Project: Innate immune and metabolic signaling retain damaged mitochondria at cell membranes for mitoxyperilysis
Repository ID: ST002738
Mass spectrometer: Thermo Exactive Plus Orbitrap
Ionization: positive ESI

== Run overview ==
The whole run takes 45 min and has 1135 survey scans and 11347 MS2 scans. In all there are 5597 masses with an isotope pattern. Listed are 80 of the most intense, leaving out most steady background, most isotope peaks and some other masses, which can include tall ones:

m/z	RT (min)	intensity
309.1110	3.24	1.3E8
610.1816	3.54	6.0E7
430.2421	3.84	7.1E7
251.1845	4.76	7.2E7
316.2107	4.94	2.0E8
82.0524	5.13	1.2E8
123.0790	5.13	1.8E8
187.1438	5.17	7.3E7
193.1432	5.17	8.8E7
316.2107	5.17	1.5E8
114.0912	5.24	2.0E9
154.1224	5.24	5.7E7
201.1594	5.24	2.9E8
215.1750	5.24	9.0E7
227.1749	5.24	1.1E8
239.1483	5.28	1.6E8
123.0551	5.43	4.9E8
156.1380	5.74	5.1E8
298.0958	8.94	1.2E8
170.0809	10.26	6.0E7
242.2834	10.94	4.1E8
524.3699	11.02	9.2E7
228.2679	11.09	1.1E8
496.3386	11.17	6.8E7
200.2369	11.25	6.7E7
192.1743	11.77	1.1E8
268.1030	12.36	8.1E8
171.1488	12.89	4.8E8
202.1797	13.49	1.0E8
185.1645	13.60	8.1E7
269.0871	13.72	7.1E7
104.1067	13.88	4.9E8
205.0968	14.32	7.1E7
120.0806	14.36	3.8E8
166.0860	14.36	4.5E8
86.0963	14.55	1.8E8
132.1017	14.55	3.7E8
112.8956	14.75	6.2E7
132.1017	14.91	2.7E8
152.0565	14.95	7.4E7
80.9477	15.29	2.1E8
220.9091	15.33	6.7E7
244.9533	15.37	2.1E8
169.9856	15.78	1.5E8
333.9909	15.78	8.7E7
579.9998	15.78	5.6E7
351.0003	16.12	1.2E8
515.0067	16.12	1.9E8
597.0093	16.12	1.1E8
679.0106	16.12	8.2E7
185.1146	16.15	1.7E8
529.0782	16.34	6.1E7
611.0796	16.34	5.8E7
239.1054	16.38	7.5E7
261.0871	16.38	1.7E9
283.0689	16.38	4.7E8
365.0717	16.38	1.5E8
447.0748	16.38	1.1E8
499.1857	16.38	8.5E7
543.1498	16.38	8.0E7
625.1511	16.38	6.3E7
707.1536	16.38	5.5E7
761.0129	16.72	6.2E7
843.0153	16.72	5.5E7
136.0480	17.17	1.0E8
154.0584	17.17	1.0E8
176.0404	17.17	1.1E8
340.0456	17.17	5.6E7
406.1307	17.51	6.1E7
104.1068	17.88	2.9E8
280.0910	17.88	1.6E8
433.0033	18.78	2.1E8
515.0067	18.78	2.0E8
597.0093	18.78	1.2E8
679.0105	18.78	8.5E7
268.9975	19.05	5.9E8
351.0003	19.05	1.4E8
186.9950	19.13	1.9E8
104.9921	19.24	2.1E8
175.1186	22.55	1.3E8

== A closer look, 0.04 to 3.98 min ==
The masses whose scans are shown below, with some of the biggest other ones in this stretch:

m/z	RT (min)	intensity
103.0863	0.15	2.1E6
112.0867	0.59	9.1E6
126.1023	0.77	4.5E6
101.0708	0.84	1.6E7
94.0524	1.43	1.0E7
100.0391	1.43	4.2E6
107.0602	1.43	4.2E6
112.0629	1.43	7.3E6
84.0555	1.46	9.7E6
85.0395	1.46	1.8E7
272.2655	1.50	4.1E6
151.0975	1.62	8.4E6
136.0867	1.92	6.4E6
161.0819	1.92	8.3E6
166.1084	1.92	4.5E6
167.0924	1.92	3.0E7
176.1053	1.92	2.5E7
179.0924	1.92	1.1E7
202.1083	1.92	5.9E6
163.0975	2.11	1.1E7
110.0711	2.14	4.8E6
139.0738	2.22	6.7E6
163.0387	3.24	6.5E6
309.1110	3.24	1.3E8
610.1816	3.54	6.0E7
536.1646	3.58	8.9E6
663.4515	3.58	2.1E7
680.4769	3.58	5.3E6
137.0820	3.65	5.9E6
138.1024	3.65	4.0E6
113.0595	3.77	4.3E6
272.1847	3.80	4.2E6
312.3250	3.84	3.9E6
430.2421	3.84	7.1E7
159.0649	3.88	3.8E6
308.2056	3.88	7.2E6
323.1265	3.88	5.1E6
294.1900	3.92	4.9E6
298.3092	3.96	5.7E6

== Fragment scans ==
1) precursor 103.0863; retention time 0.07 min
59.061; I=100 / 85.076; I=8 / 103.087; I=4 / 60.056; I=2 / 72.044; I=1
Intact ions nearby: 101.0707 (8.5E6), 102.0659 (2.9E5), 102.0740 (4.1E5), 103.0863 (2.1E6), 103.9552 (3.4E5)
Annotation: Likely formula C4H10N2O ([M+H]+, ion C4H11N2O+). Estimated probability 0.90.
Peak formulas, by exact mass:
- m/z 59.061 C2H7N2+
- m/z 85.076 C4H9N2+
- m/z 103.087 precursor

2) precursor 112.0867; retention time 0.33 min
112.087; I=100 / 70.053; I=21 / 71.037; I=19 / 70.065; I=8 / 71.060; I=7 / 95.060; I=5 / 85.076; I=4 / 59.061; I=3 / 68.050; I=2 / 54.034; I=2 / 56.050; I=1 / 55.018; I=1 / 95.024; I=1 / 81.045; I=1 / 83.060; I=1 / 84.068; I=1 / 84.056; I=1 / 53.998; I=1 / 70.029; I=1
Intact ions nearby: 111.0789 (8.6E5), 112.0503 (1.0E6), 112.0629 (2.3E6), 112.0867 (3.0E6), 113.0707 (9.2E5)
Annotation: Composition C5H10N3+; not identified further. Estimated probability 0.97.
Peak formulas, by exact mass:
- m/z 54.034 C3H4N+
- m/z 56.050 C3H6N+
- m/z 59.061 C2H7N2+
- m/z 68.050 C4H6N+
- m/z 70.065 C4H8N+
- m/z 71.060 C3H7N2+
- m/z 81.045 C4H5N2+
- m/z 83.060 C4H7N2+
- m/z 85.076 C4H9N2+
- m/z 95.060 C5H7N2+
- m/z 112.087 precursor

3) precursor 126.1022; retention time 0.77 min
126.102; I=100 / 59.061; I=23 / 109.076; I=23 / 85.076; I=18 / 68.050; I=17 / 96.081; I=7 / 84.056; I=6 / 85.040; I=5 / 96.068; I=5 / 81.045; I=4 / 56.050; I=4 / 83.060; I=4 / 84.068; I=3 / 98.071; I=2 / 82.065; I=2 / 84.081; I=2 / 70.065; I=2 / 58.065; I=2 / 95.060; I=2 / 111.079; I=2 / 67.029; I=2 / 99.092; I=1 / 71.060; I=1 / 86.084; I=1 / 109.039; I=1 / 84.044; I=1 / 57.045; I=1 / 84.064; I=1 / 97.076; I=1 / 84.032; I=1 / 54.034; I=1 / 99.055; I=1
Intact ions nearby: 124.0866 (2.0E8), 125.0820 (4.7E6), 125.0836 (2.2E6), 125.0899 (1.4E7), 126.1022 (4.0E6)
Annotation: Composition C6H12N3+; not identified further. Estimated probability 1.00.
Peak formulas, by exact mass:
- m/z 56.050 C3H6N+
- m/z 57.045 C2H5N2+
- m/z 58.065 C3H8N+
- m/z 59.061 C2H7N2+
- m/z 67.029 C3H3N2+
- m/z 68.050 C4H6N+
- m/z 70.065 C4H8N+
- m/z 71.060 C3H7N2+
- m/z 81.045 C4H5N2+
- m/z 82.065 C5H8N+
- m/z 83.060 C4H7N2+
- m/z 84.056 C3H6N3+
- m/z 84.081 C5H10N+
- m/z 85.076 C4H9N2+
- m/z 95.060 C5H7N2+
- m/z 98.071 C4H8N3+
- m/z 99.092 C5H11N2+
- m/z 109.076 C6H9N2+
- m/z 126.102 precursor

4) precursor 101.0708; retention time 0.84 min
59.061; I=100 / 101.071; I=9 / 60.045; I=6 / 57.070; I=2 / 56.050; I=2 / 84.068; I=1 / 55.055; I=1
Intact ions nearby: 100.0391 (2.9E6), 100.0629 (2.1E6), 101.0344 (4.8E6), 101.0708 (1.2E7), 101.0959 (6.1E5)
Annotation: Likely formula C4H8N2O ([M+H]+, ion C4H9N2O+). Estimated probability 0.82.
Peak formulas, by exact mass:
- m/z 59.061 C2H7N2+
- m/z 60.045 C2H6NO+
- m/z 101.071 precursor
Ranked candidates for C4H8N2O [M+H]+:
- N-(1-aminoethylidene)acetamide, CC(=O)N=C(C)N, p=14%
- N-(methyliminomethyl)acetamide, CN=CNC(C)=O, p=5%
- something else, p=81%

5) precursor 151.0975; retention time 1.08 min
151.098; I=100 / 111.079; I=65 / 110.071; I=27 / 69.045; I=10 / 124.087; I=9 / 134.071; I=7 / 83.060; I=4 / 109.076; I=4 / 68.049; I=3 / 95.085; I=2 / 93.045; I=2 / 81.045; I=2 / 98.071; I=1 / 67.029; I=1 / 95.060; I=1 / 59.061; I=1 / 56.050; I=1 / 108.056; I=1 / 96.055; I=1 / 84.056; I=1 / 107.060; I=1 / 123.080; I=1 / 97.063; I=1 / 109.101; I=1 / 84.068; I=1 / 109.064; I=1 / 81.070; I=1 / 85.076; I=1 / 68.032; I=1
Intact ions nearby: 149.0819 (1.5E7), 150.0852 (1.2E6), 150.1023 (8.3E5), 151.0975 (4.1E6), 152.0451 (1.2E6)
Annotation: Composition C7H11N4+; not identified further. Estimated probability 0.99.
Peak formulas, by exact mass:
- m/z 68.049 C4H6N+
- m/z 69.045 C3H5N2+
- m/z 83.060 C4H7N2+
- m/z 109.076 C6H9N2+
- m/z 110.071 C5H8N3+
- m/z 124.087 C6H10N3+
- m/z 134.071 C7H8N3+
- m/z 151.098 precursor

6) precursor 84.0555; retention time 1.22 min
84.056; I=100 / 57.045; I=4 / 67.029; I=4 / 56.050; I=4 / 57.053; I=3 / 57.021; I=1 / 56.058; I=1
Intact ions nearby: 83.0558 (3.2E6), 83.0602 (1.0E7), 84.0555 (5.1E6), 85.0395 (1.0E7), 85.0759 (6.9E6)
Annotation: Best ion formula, uncertain: C3H6N3+. Estimated probability 0.90.
Peak formulas, by exact mass:
- m/z 57.045 C2H5N2+
- m/z 67.029 C3H3N2+
- m/z 84.056 precursor

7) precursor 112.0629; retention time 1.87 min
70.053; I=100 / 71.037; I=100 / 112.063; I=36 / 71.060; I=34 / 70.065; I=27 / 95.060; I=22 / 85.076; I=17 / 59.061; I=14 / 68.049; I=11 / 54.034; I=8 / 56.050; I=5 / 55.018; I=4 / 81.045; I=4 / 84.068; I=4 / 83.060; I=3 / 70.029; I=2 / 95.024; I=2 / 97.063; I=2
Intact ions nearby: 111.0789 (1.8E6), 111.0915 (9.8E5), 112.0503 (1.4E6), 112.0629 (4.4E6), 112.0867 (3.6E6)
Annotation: Losses from the precursor: C2H2O to 70.053. Fragments with one fitting formula: 95.060 C5H7N2+, 71.060 C3H7N2+, 70.065 C4H8N+, 68.049 C4H6N+, 59.061 C2H7N2+, 56.050 C3H6N+, 54.034 C3H4N+. Commonly read as 70.065 (proline immonium), though other structures fit. The spectrum may be mixed.

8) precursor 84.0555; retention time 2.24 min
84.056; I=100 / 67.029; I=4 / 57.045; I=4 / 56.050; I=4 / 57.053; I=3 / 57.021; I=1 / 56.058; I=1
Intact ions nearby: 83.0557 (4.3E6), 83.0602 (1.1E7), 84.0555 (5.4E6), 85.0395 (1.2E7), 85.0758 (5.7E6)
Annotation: Composition C3H6N3+; not identified further. A better scan would help confirm this.

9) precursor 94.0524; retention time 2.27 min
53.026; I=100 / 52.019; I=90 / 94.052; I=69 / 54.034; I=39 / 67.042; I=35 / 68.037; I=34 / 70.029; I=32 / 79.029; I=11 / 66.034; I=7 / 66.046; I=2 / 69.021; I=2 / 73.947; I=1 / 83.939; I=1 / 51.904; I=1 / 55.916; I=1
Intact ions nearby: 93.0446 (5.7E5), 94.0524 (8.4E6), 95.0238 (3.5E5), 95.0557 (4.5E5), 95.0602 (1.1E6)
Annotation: Losses from the precursor: HCN to 67.042. Fragments with one fitting formula: 79.029 C4H3N2+, 66.034 C4H4N+, 54.034 C3H4N+, 52.019 C3H2N+.

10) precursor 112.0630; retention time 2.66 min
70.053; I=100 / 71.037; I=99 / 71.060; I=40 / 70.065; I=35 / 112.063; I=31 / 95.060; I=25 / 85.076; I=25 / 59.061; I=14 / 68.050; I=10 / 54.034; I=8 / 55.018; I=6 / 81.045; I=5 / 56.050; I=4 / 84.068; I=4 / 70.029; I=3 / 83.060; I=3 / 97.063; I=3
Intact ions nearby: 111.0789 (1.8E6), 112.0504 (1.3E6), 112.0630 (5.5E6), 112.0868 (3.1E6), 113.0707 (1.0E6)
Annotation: Losses from the precursor: C2H2O to 70.053. Fragments with one fitting formula: 95.060 C5H7N2+, 71.060 C3H7N2+, 70.065 C4H8N+, 68.050 C4H6N+, 59.061 C2H7N2+, 55.018 C3H3O+, 54.034 C3H4N+. Commonly read as 70.065 (proline immonium), though other structures fit.

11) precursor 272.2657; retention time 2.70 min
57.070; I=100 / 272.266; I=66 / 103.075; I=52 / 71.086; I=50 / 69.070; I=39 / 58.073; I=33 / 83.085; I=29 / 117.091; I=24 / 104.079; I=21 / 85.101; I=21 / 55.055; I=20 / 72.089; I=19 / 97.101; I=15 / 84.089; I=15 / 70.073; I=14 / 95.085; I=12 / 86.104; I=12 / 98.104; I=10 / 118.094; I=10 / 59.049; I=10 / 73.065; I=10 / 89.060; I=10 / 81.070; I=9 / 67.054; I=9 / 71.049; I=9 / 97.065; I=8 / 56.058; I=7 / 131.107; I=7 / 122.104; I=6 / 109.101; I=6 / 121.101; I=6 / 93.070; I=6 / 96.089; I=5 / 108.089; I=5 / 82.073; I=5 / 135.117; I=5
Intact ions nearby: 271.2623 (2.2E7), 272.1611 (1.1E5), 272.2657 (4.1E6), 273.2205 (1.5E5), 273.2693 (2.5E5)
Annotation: Likely formula C17H34O2 ([M+H]+, ion C17H35O2+). The selected precursor is its M+1 isotope peak. Estimated probability 0.92.

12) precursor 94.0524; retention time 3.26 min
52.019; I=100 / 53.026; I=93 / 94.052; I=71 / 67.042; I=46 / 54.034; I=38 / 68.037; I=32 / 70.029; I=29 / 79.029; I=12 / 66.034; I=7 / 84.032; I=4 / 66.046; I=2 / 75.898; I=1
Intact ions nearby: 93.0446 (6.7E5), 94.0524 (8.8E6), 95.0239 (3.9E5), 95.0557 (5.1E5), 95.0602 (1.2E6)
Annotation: Losses from the precursor: HCN to 67.042. Fragments with one fitting formula: 79.029 C4H3N2+, 66.034 C4H4N+, 54.034 C3H4N+, 52.019 C3H2N+.

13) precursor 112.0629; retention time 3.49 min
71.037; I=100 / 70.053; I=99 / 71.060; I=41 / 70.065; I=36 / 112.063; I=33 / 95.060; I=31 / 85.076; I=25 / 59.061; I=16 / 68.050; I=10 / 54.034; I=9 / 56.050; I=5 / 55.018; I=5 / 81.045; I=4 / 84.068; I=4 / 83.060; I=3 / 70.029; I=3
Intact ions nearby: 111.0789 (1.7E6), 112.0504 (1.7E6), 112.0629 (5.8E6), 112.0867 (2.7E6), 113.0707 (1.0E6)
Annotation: Losses from the precursor: C2H2O to 70.053. Fragments with one fitting formula: 95.060 C5H7N2+, 71.060 C3H7N2+, 70.065 C4H8N+, 68.050 C4H6N+, 59.061 C2H7N2+, 56.050 C3H6N+, 55.018 C3H3O+, 54.034 C3H4N+. Commonly read as 70.065 (proline immonium), though other structures fit.

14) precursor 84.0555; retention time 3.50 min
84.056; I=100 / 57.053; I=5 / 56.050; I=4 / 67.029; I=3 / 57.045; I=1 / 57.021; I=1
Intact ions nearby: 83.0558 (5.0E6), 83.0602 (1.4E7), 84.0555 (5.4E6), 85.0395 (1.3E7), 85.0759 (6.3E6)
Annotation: Likely formula C3H5N3 ([M+H]+, ion C3H6N3+).

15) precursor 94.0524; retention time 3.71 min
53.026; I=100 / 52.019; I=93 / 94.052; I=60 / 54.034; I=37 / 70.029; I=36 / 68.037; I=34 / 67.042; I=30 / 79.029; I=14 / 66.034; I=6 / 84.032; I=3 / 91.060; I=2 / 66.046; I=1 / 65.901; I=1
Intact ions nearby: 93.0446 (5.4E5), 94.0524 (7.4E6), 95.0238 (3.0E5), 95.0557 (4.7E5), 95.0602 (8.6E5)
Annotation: Losses from the precursor: HCN to 67.042. Fragments with one fitting formula: 79.029 C4H3N2+, 66.034 C4H4N+, 54.034 C3H4N+, 52.019 C3H2N+.

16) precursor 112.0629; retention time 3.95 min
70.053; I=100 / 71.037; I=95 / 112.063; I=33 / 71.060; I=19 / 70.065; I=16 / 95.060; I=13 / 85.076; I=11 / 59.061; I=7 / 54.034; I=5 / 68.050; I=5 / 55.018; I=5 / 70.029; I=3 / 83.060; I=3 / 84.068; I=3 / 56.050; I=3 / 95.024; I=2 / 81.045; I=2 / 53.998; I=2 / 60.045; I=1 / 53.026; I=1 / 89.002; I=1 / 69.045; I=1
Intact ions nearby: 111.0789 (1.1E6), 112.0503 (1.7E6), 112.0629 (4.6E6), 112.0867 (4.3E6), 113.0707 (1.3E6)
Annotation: Losses from the precursor: C2H2O to 70.053. Fragments with one fitting formula: 95.060 C5H7N2+, 71.060 C3H7N2+, 70.065 C4H8N+, 68.050 C4H6N+, 59.061 C2H7N2+, 54.034 C3H4N+. Commonly read as 70.065 (proline immonium), though other structures fit. The spectrum may be mixed.

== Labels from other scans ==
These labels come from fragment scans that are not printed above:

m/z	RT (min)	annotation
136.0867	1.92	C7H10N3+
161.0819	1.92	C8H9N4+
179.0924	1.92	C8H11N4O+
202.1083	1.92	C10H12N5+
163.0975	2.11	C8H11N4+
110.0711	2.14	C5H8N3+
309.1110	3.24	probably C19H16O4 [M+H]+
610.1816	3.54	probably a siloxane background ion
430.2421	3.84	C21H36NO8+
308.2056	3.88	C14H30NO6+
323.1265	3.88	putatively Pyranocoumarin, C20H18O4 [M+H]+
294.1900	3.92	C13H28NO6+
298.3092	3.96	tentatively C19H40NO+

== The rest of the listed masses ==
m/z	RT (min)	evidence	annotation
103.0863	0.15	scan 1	probably C4H10N2O [M+H]+
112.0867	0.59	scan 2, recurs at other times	C5H10N3+ (perhaps background, or a peak's tail)
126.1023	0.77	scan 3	C6H12N3+
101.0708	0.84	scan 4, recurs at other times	probably C4H8N2O [M+H]+ (perhaps background, or a peak's tail)
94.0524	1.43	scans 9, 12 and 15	unlabelled
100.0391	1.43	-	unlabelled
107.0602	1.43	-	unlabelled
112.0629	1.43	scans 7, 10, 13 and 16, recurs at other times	unlabelled (perhaps background, or a peak's tail)
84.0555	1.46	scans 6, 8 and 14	probably C3H5N3 [M+H]+
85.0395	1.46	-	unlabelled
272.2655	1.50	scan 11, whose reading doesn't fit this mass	unlabelled
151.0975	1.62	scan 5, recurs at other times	C7H11N4+ (perhaps background, or a peak's tail)
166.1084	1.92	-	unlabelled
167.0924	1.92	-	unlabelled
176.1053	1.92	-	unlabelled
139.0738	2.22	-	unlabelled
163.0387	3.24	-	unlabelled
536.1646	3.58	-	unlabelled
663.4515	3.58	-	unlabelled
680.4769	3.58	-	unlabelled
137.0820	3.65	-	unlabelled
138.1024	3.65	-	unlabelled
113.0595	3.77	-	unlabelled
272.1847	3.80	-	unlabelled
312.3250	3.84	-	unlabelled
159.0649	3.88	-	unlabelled